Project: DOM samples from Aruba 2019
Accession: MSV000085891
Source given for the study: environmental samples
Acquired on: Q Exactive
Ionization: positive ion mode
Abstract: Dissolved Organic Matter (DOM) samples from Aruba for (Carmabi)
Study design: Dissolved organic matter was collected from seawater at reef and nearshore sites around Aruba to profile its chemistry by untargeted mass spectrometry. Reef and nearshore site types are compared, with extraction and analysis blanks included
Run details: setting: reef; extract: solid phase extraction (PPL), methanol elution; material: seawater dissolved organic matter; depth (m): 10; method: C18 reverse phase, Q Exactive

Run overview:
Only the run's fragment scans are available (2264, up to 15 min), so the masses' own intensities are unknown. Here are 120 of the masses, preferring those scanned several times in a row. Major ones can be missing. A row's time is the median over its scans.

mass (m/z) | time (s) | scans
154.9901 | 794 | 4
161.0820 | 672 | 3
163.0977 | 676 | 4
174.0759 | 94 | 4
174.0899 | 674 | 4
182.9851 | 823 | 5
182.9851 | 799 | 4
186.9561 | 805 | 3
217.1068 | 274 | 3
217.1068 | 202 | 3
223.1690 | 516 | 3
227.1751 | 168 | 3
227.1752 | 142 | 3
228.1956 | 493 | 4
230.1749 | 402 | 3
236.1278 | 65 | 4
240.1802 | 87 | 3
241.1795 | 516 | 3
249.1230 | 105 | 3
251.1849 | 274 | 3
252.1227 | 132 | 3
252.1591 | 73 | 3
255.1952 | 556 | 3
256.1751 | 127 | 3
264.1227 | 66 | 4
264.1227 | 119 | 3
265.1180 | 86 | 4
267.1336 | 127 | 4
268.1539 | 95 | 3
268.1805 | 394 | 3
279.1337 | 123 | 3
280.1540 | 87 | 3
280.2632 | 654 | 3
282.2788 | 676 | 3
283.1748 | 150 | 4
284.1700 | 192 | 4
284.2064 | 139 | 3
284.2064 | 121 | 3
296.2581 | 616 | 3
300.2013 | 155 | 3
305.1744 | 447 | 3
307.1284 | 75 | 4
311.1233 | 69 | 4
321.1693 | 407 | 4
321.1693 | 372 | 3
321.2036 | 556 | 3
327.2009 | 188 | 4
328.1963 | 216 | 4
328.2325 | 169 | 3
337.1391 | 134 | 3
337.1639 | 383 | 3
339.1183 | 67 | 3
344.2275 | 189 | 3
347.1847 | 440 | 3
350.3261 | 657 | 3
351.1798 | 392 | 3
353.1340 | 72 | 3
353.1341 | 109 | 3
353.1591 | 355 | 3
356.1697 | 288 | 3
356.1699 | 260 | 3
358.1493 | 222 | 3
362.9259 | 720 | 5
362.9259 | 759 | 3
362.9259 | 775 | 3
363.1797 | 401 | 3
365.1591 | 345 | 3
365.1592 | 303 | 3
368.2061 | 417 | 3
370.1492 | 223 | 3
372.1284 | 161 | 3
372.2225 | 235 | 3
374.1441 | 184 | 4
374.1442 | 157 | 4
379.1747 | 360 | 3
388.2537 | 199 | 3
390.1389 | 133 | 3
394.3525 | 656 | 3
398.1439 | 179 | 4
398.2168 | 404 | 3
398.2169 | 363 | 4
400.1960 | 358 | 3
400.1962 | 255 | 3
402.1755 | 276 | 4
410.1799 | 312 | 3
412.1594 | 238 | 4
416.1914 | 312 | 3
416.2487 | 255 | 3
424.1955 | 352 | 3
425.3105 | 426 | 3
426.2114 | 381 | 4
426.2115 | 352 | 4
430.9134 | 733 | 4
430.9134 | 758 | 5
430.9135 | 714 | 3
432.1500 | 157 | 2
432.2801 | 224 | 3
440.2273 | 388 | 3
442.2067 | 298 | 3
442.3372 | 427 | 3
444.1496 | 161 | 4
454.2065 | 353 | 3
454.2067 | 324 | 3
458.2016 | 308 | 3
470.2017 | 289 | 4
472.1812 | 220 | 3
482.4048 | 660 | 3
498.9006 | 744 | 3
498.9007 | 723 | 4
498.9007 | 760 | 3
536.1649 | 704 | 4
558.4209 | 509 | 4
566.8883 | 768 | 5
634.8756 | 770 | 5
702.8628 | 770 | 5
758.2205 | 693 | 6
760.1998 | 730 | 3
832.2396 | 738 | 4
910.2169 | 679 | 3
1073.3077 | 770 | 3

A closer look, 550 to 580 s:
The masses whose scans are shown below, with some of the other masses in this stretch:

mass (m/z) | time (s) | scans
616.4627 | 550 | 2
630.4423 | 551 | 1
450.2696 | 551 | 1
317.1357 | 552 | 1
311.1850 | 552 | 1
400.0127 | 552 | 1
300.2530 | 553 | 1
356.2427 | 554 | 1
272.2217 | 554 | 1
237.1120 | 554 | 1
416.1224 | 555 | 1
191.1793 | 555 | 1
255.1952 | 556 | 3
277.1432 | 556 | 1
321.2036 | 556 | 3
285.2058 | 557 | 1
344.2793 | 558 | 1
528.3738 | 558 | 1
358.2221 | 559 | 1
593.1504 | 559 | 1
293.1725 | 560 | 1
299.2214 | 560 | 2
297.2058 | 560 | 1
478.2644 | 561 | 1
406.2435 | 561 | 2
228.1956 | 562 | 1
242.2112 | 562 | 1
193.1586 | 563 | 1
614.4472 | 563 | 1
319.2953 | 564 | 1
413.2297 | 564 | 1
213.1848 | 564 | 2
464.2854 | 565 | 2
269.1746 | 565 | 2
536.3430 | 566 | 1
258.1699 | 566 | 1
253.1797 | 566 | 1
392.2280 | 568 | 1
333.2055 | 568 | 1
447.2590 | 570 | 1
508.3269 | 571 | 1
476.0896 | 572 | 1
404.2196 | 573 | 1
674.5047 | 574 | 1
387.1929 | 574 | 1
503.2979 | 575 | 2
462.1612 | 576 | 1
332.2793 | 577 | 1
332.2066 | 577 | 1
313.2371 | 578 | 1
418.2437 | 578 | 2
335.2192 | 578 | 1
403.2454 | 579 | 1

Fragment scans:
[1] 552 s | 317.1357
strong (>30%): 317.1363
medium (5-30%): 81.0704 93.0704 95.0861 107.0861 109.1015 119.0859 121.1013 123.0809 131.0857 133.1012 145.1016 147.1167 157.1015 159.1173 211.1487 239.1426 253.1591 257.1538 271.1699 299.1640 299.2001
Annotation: Likely formula C16H22O5 ([M+Na]+, ion C16H22NaO5+). Estimated probability 0.89.
Peak formulas, by exact mass:
81.0704 C6H9+
93.0704 C7H9+
95.0861 C7H11+
107.0861 C8H11+
109.1015 C8H13+
119.0859 C9H11+
121.1013 C9H13+
123.0809 C8H11O+
131.0857 C10H11+
133.1012 C10H13+
145.1016 C11H13+
147.1167 C11H15+
157.1015 C12H13+
159.1173 C12H15+
317.1363 precursor

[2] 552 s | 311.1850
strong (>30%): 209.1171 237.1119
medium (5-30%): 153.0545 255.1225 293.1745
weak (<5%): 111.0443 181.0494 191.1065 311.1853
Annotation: Best ion formula, uncertain: C17H27O5+. Estimated probability 0.83.
Peak formulas, by exact mass:
111.0443 C6H7O2+
153.0545 C8H9O3+
181.0494 C9H9O4+
191.1065 C12H15O2+
209.1171 C12H17O3+
237.1119 C13H17O4+ loss of C4H10O
255.1225 C13H19O5+ loss of C4H8
293.1745 C17H25O4+ loss of H2O
311.1853 precursor

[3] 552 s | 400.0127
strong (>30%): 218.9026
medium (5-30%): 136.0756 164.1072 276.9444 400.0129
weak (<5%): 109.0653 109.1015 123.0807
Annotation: Fragments with one fitting formula: 164.1072 C10H14NO+, 136.0756 C8H10NO+. Candidate ion formulas, none certain: C12H16Cl2N3O6S+, score 0.34. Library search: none.

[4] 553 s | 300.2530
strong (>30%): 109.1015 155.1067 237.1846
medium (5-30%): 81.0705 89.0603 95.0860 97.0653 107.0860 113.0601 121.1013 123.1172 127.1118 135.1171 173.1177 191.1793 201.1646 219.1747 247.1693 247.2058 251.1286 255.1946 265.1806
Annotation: Likely formula C17H30O3 ([M+NH4]+, ion C17H34NO3+). Estimated probability 0.81.
Peak formulas, by exact mass:
81.0705 C6H9+
95.0860 C7H11+
97.0653 C6H9O+
107.0860 C8H11+
109.1015 C8H13+
113.0601 C6H9O2+
121.1013 C9H13+
123.1172 C9H15+
127.1118 C8H15O+
135.1171 C10H15+
155.1067 C9H15O2+
173.1177 C9H17O3+
191.1793 C14H23+
201.1646 C15H21+
219.1747 C15H23O+
237.1846 C15H25O2+
247.2058 C17H27O+ loss of 2 H2O + NH3

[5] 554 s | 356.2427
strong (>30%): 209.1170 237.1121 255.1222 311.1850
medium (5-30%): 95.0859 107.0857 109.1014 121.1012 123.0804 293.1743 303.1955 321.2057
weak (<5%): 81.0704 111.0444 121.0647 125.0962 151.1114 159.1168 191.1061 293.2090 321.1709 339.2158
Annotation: Likely formula C19H30O5 ([M+NH4]+, ion C19H34NO5+). Estimated probability 0.84.
Peak formulas, by exact mass:
81.0704 C6H9+
95.0859 C7H11+
107.0857 C8H11+
109.1014 C8H13+
111.0444 C6H7O2+
121.0647 C8H9O+
121.1012 C9H13+
123.0804 C8H11O+
125.0962 C8H13O+
151.1114 C10H15O+
159.1168 C12H15+
191.1061 C12H15O2+
209.1170 C12H17O3+
255.1222 C13H19O5+
293.1743 C17H25O4+
303.1955 C19H27O3+ loss of 2 H2O + NH3
311.1850 C17H27O5+ loss of C2H7N
321.2057 C19H29O4+ loss of H2O + NH3

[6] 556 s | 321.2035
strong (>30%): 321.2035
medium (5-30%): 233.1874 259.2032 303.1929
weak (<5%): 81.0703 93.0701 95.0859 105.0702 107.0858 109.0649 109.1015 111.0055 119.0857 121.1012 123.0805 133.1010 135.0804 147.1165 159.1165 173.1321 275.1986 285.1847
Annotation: Best ion formula, uncertain: C17H30NaO4+. Estimated probability 0.57.
Peak formulas, by exact mass:
81.0703 C6H9+
93.0701 C7H9+
95.0859 C7H11+
105.0702 C8H9+
107.0858 C8H11+
109.0649 C7H9O+
109.1015 C8H13+
111.0055 C3H4NaO3+
119.0857 C9H11+
121.1012 C9H13+
123.0805 C8H11O+
133.1010 C10H13+
135.0804 C9H11O+
147.1165 C11H15+
159.1165 C12H15+
173.1321 C13H17+
233.1874 C14H26NaO+ loss of C3H4O3
259.2032 C16H28NaO+ loss of CH2O3
275.1986 C16H28NaO2+ loss of CH2O2
303.1929 C17H28NaO3+ loss of H2O
321.2035 precursor

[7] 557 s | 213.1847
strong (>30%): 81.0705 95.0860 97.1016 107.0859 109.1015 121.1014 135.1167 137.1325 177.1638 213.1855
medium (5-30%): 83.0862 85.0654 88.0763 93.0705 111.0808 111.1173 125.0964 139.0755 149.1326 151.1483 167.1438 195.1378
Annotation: Likely formula C13H24O2 ([M+H]+, ion C13H25O2+). Estimated probability 0.89.
Peak formulas, by exact mass:
81.0705 C6H9+
83.0862 C6H11+
85.0654 C5H9O+
93.0705 C7H9+
95.0860 C7H11+
97.1016 C7H13+
107.0859 C8H11+
109.1015 C8H13+
111.0808 C7H11O+
111.1173 C8H15+
125.0964 C8H13O+ loss of C5H12O
135.1167 C10H15+
137.1325 C10H17+ loss of C3H8O2
149.1326 C11H17+
151.1483 C11H19+ loss of C2H6O2
167.1438 C11H19O+ loss of C2H6O
177.1638 C13H21+ loss of 2 H2O
213.1855 precursor

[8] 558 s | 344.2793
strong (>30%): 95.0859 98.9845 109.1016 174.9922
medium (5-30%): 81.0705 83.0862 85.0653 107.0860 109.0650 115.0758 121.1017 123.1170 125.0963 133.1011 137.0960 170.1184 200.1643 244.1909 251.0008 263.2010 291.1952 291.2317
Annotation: The ion is C19H38NO4+. Estimated probability 0.97.
Peak formulas, by exact mass:
81.0705 C6H9+
83.0862 C6H11+
85.0653 C5H9O+
95.0859 C7H11+
107.0860 C8H11+
109.0650 C7H9O+
109.1016 C8H13+
115.0758 C6H11O2+
121.1017 C9H13+
123.1170 C9H15+
125.0963 C8H13O+
133.1011 C10H13+
137.0960 C9H13O+
170.1184 C9H16NO2+
200.1643 C11H22NO2+
244.1909 C13H26NO3+
263.2010 C17H27O2+
291.2317 C19H31O2+ loss of 2 H2O + NH3

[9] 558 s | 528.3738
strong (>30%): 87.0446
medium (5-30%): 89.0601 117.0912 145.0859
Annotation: Likely formula C25H50O10 ([M+NH4]+, ion C25H54NO10+). Estimated probability 0.84.
Peak formulas, by exact mass:
87.0446 C4H7O2+
89.0601 C4H9O2+
117.0912 C6H13O2+
145.0859 C7H13O3+

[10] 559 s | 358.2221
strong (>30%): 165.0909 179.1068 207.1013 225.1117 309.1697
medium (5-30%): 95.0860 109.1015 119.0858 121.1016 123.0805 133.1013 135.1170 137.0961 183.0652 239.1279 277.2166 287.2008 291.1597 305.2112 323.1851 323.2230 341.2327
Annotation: Likely formula C18H28O6 ([M+NH4]+, ion C18H32NO6+). Estimated probability 0.82.
Peak formulas, by exact mass:
95.0860 C7H11+
109.1015 C8H13+
119.0858 C9H11+
121.1016 C9H13+
123.0805 C8H11O+
133.1013 C10H13+
135.1170 C10H15+
137.0961 C9H13O+
165.0909 C10H13O2+
179.1068 C11H15O2+
183.0652 C9H11O4+
225.1117 C12H17O4+
239.1279 C13H19O4+
291.1597 C17H23O4+
309.1697 C17H25O5+
323.1851 C18H27O5+ loss of H2O + NH3

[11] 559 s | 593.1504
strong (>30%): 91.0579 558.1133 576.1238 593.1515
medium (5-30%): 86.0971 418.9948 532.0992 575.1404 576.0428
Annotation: Mass differences fit H2O + NH3 to 558.1133. Candidate ion formulas, none certain: C31H30ClN2O6S+, score 0.23. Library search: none.

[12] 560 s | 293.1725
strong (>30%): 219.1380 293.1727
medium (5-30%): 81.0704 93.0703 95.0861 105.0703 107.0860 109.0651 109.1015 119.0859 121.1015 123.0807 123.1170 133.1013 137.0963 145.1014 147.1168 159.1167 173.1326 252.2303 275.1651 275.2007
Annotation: Likely formula C15H26O4 ([M+Na]+, ion C15H26NaO4+). Estimated probability 0.76.
Peak formulas, by exact mass:
81.0704 C6H9+
93.0703 C7H9+
95.0861 C7H11+
105.0703 C8H9+
107.0860 C8H11+
109.0651 C7H9O+
109.1015 C8H13+
119.0859 C9H11+
121.1015 C9H13+
123.0807 C8H11O+
123.1170 C9H15+
133.1013 C10H13+
137.0963 C9H13O+
145.1014 C11H13+
147.1168 C11H15+
159.1167 C12H15+
173.1326 C13H17+
219.1380 C14H19O2+
293.1727 precursor

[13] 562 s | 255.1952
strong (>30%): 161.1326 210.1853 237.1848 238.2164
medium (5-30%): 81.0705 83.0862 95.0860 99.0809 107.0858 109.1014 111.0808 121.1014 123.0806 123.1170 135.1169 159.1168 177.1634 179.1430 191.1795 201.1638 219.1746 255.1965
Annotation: Likely formula C15H26O3 ([M+H]+, ion C15H27O3+). Estimated probability 0.84.
Peak formulas, by exact mass:
81.0705 C6H9+
83.0862 C6H11+
95.0860 C7H11+
99.0809 C6H11O+
107.0858 C8H11+
109.1014 C8H13+
111.0808 C7H11O+
121.1014 C9H13+
123.0806 C8H11O+
123.1170 C9H15+
135.1169 C10H15+
159.1168 C12H15+
161.1326 C12H17+
177.1634 C13H21+ loss of C2H6O3
179.1430 C12H19O+ loss of C3H8O2
191.1795 C14H23+ loss of CH2O2 + H2O
201.1638 C15H21+ loss of 3 H2O
219.1746 C15H23O+ loss of 2 H2O
237.1848 C15H25O2+ loss of H2O
255.1965 precursor

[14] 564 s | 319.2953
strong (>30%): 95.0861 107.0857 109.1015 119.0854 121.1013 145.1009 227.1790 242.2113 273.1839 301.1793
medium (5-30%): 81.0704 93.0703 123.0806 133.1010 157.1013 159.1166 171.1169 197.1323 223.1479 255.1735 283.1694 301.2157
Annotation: Fragments with one fitting formula: 119.0854 C9H11+, 109.1015 C8H13+, 107.0857 C8H11+, 95.0861 C7H11+, 93.0703 C7H9+, 81.0704 C6H9+. No confident formula. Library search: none.

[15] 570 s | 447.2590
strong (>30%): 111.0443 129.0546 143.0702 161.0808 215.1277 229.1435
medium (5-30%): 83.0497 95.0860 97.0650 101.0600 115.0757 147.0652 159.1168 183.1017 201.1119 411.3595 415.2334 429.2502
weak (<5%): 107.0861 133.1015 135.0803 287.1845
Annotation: Likely formula C22H38O9 ([M+H]+, ion C22H39O9+). Estimated probability 0.74.
Peak formulas, by exact mass:
83.0497 C5H7O+
95.0860 C7H11+
97.0650 C6H9O+
101.0600 C5H9O2+
107.0861 C8H11+
111.0443 C6H7O2+
115.0757 C6H11O2+
129.0546 C6H9O3+
133.1015 C10H13+
135.0803 C9H11O+
143.0702 C7H11O3+
147.0652 C6H11O4+
159.1168 C12H15+
161.0808 C7H13O4+
183.1017 C10H15O3+
201.1119 C10H17O4+
215.1277 C11H19O4+
229.1435 C12H21O4+
415.2334 C21H35O8+ loss of CH4O

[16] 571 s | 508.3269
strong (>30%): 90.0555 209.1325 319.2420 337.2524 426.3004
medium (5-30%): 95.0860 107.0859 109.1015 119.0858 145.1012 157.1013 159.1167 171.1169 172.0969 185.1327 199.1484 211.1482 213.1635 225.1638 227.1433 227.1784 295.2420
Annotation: Likely formula C28H45NO7 ([M+H]+, ion C28H46NO7+). Estimated probability 0.82.
Peak formulas, by exact mass:
90.0555 C3H8NO2+
95.0860 C7H11+
107.0859 C8H11+
109.1015 C8H13+
119.0858 C9H11+
145.1012 C11H13+
157.1013 C12H13+
159.1167 C12H15+
171.1169 C13H15+
172.0969 C8H14NO3+
185.1327 C14H17+
199.1484 C15H19+
209.1325 C16H17+
211.1482 C16H19+
213.1635 C16H21+
225.1638 C17H21+
227.1433 C16H19O+
295.2420 C22H31+
426.3004 C27H40NO3+

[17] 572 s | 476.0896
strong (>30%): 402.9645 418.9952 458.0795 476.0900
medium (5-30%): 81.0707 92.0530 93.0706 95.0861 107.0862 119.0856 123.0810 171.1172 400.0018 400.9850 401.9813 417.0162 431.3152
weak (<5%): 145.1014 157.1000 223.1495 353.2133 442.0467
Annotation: Mass differences fit H2O to 458.0795, C3H9N to 417.0162. Fragments with one fitting formula: 171.1172 C13H15+, 123.0810 C8H11O+, 119.0856 C9H11+, 95.0861 C7H11+. No confident formula. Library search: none.

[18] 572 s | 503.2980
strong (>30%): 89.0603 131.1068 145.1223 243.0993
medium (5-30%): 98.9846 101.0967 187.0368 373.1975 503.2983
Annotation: Likely formula C22H47O10P ([M+H]+, ion C22H48O10P+). Estimated probability 0.89.
Chance of each structure for C22H47O10P [M+H]+:
CCCCOCCOCCOP(=O)(OCCOCCOCCC)OCCOCCOCCC (in silico), p=0.22
not listed, p=0.78
Peak formulas, by exact mass:
89.0603 C4H9O2+
98.9846 H4O4P+
101.0967 C6H13O+
131.1068 C7H15O2+
145.1223 C8H17O2+
187.0368 C4H12O6P+
243.0993 C8H20O6P+
503.2983 precursor

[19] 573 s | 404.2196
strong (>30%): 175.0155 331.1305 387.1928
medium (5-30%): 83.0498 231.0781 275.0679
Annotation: Reads as metal adduct ion. Estimated probability 0.57.

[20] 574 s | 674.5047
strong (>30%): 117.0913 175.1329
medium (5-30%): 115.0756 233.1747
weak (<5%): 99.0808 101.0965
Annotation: Likely PPG (11), CC(O)COC(C)COC(C)COC(C)COC(C)COC(C)COC(C)COC(C)COC(C)COC(C)COC(C)CO (C33H68O12, [M+NH4]+). Estimated probability 0.71. Likely class: Organooxygen compounds.
Chance of each structure for C33H68O12 [M+NH4]+:
PPG (11), CC(O)COC(C)COC(C)COC(C)COC(C)COC(C)COC(C)COC(C)COC(C)COC(C)COC(C)CO, p=0.71
not listed, p=0.29
Peak formulas, by exact mass:
99.0808 C6H11O+
101.0965 C6H13O+
115.0756 C6H11O2+
117.0913 C6H13O2+
175.1329 C9H19O3+
233.1747 C12H25O4+

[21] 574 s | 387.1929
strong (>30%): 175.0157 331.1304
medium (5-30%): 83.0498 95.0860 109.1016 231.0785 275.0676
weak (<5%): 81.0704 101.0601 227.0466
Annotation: Best ion formula, uncertain: C21H27N2O5+.

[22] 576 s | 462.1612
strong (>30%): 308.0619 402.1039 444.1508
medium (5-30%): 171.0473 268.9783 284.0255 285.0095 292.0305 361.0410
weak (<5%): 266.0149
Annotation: Mass differences fit H2O to 444.1508. Candidate ion formulas, none certain: C19H28NO12+, score 0.79. Under C19H28NO12+: peaks explained: 444.1508 C19H26NO11+, 402.1039 C16H20NO11+, 361.0410 C13H13O12+, 308.0619 C10H14NO10+, 292.0305 C9H10NO10+, 285.0095 C7H9O12+, 284.0255 C7H10NO11+, 266.0149 C7H8NO10+. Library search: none.

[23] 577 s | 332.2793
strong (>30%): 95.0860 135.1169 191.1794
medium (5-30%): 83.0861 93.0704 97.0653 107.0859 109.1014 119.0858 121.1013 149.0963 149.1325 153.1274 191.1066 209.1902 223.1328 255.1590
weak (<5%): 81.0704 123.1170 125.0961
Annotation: Likely formula C18H34O4 ([M+NH4]+, ion C18H38NO4+). Estimated probability 0.88.
Chance of each structure for C18H34O4 [M+NH4]+:
CC(C)CC(C)(C#CC(C)(CC(C)C)OCCO)OCCO, p=0.29
not listed, p=0.71
Peak formulas, by exact mass:
81.0704 C6H9+
83.0861 C6H11+
93.0704 C7H9+
95.0860 C7H11+
97.0653 C6H9O+
107.0859 C8H11+
109.1014 C8H13+
119.0858 C9H11+
121.1013 C9H13+
123.1170 C9H15+
125.0961 C8H13O+
135.1169 C10H15+
149.0963 C10H13O+
149.1325 C11H17+
153.1274 C10H17O+

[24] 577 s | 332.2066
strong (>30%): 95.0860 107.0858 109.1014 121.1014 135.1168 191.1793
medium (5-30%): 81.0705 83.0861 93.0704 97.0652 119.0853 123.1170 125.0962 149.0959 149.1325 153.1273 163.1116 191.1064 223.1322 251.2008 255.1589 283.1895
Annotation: Best ion formula, uncertain: C16H30NO6+. Estimated probability 0.60.
Peak formulas, by exact mass:
81.0705 C6H9+
83.0861 C6H11+
93.0704 C7H9+
95.0860 C7H11+
97.0652 C6H9O+
107.0858 C8H11+
109.1014 C8H13+
119.0853 C9H11+
121.1014 C9H13+
123.1170 C9H15+
125.0962 C8H13O+
135.1168 C10H15+
149.0959 C10H13O+
149.1325 C11H17+
153.1273 C10H17O+
163.1116 C11H15O+
191.1793 C14H23+
223.1322 C13H19O3+
255.1589 C14H23O4+ loss of C2H7NO2

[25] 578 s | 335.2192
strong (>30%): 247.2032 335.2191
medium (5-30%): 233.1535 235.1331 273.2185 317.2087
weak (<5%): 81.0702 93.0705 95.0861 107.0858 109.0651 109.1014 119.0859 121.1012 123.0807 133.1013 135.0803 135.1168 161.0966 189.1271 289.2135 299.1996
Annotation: Likely formula C18H32O4 ([M+Na]+, ion C18H32NaO4+). Estimated probability 0.78.
Peak formulas, by exact mass:
81.0702 C6H9+
93.0705 C7H9+
95.0861 C7H11+
107.0858 C8H11+
109.0651 C7H9O+
109.1014 C8H13+
119.0859 C9H11+
121.1012 C9H13+
123.0807 C8H11O+
133.1013 C10H13+
135.0803 C9H11O+
135.1168 C10H15+
161.0966 C11H13O+
233.1535 C15H21O2+
247.2032 C15H28NaO+ loss of C3H4O3
273.2185 C17H30NaO+ loss of CH2O3
289.2135 C17H30NaO2+ loss of CH2O2
317.2087 C18H30NaO3+ loss of H2O
335.2191 precursor

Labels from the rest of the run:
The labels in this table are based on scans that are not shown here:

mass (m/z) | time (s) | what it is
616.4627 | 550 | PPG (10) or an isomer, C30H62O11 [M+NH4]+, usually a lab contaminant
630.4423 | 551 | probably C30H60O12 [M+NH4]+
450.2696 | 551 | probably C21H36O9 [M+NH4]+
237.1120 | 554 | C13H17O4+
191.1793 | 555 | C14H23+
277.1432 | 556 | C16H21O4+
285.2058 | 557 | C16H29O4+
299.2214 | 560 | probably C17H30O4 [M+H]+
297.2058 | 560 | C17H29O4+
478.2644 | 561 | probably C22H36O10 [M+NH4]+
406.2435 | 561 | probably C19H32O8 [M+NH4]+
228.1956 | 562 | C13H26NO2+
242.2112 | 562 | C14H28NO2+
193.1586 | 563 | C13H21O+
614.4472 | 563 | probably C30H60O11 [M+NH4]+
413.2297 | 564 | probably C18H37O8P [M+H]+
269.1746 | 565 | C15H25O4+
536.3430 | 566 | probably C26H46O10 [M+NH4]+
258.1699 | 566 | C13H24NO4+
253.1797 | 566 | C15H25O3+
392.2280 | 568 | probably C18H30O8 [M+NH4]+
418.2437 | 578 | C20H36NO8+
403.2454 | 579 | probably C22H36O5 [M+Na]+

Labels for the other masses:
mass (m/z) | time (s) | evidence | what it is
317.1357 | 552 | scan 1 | probably C16H22O5 [M+Na]+
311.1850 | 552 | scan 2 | tentatively C17H27O5+
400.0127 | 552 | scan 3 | unknown
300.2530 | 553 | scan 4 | probably C17H30O3 [M+NH4]+
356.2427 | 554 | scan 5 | probably C19H30O5 [M+NH4]+
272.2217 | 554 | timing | probably [M+NH4]+ of the molecule that gives 255.1952 (C15H26O3)
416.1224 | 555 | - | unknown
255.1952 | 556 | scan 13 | probably C15H26O3 [M+H]+
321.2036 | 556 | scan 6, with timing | probably [M+Na]+ of the molecule that gives 299.2214 (C17H30O4)
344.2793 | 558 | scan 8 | C19H38NO4+
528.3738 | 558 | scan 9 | probably C25H50O10 [M+NH4]+
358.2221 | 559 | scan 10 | probably C18H28O6 [M+NH4]+
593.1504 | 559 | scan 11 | unknown
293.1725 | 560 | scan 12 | probably C15H26O4 [M+Na]+
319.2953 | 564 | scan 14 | unknown
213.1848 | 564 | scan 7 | probably C13H24O2 [M+H]+
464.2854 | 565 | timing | probably [M+NH4]+ of the molecule that gives 447.2590 (C22H38O9)
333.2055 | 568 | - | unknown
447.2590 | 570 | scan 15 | probably C22H38O9 [M+H]+
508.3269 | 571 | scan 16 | probably C28H45NO7 [M+H]+
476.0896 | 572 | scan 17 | unknown
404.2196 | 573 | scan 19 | probably a metal adduct ion
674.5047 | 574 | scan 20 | likely PPG (11), C33H68O12 [M+NH4]+, usually a lab contaminant
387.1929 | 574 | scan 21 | tentatively C21H27N2O5+
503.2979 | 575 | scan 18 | probably C22H47O10P [M+H]+
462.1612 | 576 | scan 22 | unknown
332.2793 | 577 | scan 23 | probably C18H34O4 [M+NH4]+, in a PEG-type series, so probably a contaminant
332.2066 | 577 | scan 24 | tentatively C16H30NO6+
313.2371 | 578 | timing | probably [M+H]+ of the molecule that gives 335.2192 (C18H32O4)
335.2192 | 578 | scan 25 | probably C18H32O4 [M+Na]+

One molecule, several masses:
- At 556 s, 2 masses probably come from one molecule, C15H26O3: 255.1952 [M+H]+ and 272.2217 [M+NH4]+.
- At 560 s, 2 masses probably come from one molecule, C17H30O4: 299.2214 [M+H]+ and 321.2036 [M+Na]+.
- At 570 s, 2 masses probably come from one molecule, C22H38O9: 447.2590 [M+H]+ and 464.2854 [M+NH4]+.
- At 578 s, 2 masses probably come from one molecule, C18H32O4: 335.2192 [M+Na]+ and 313.2371 [M+H]+.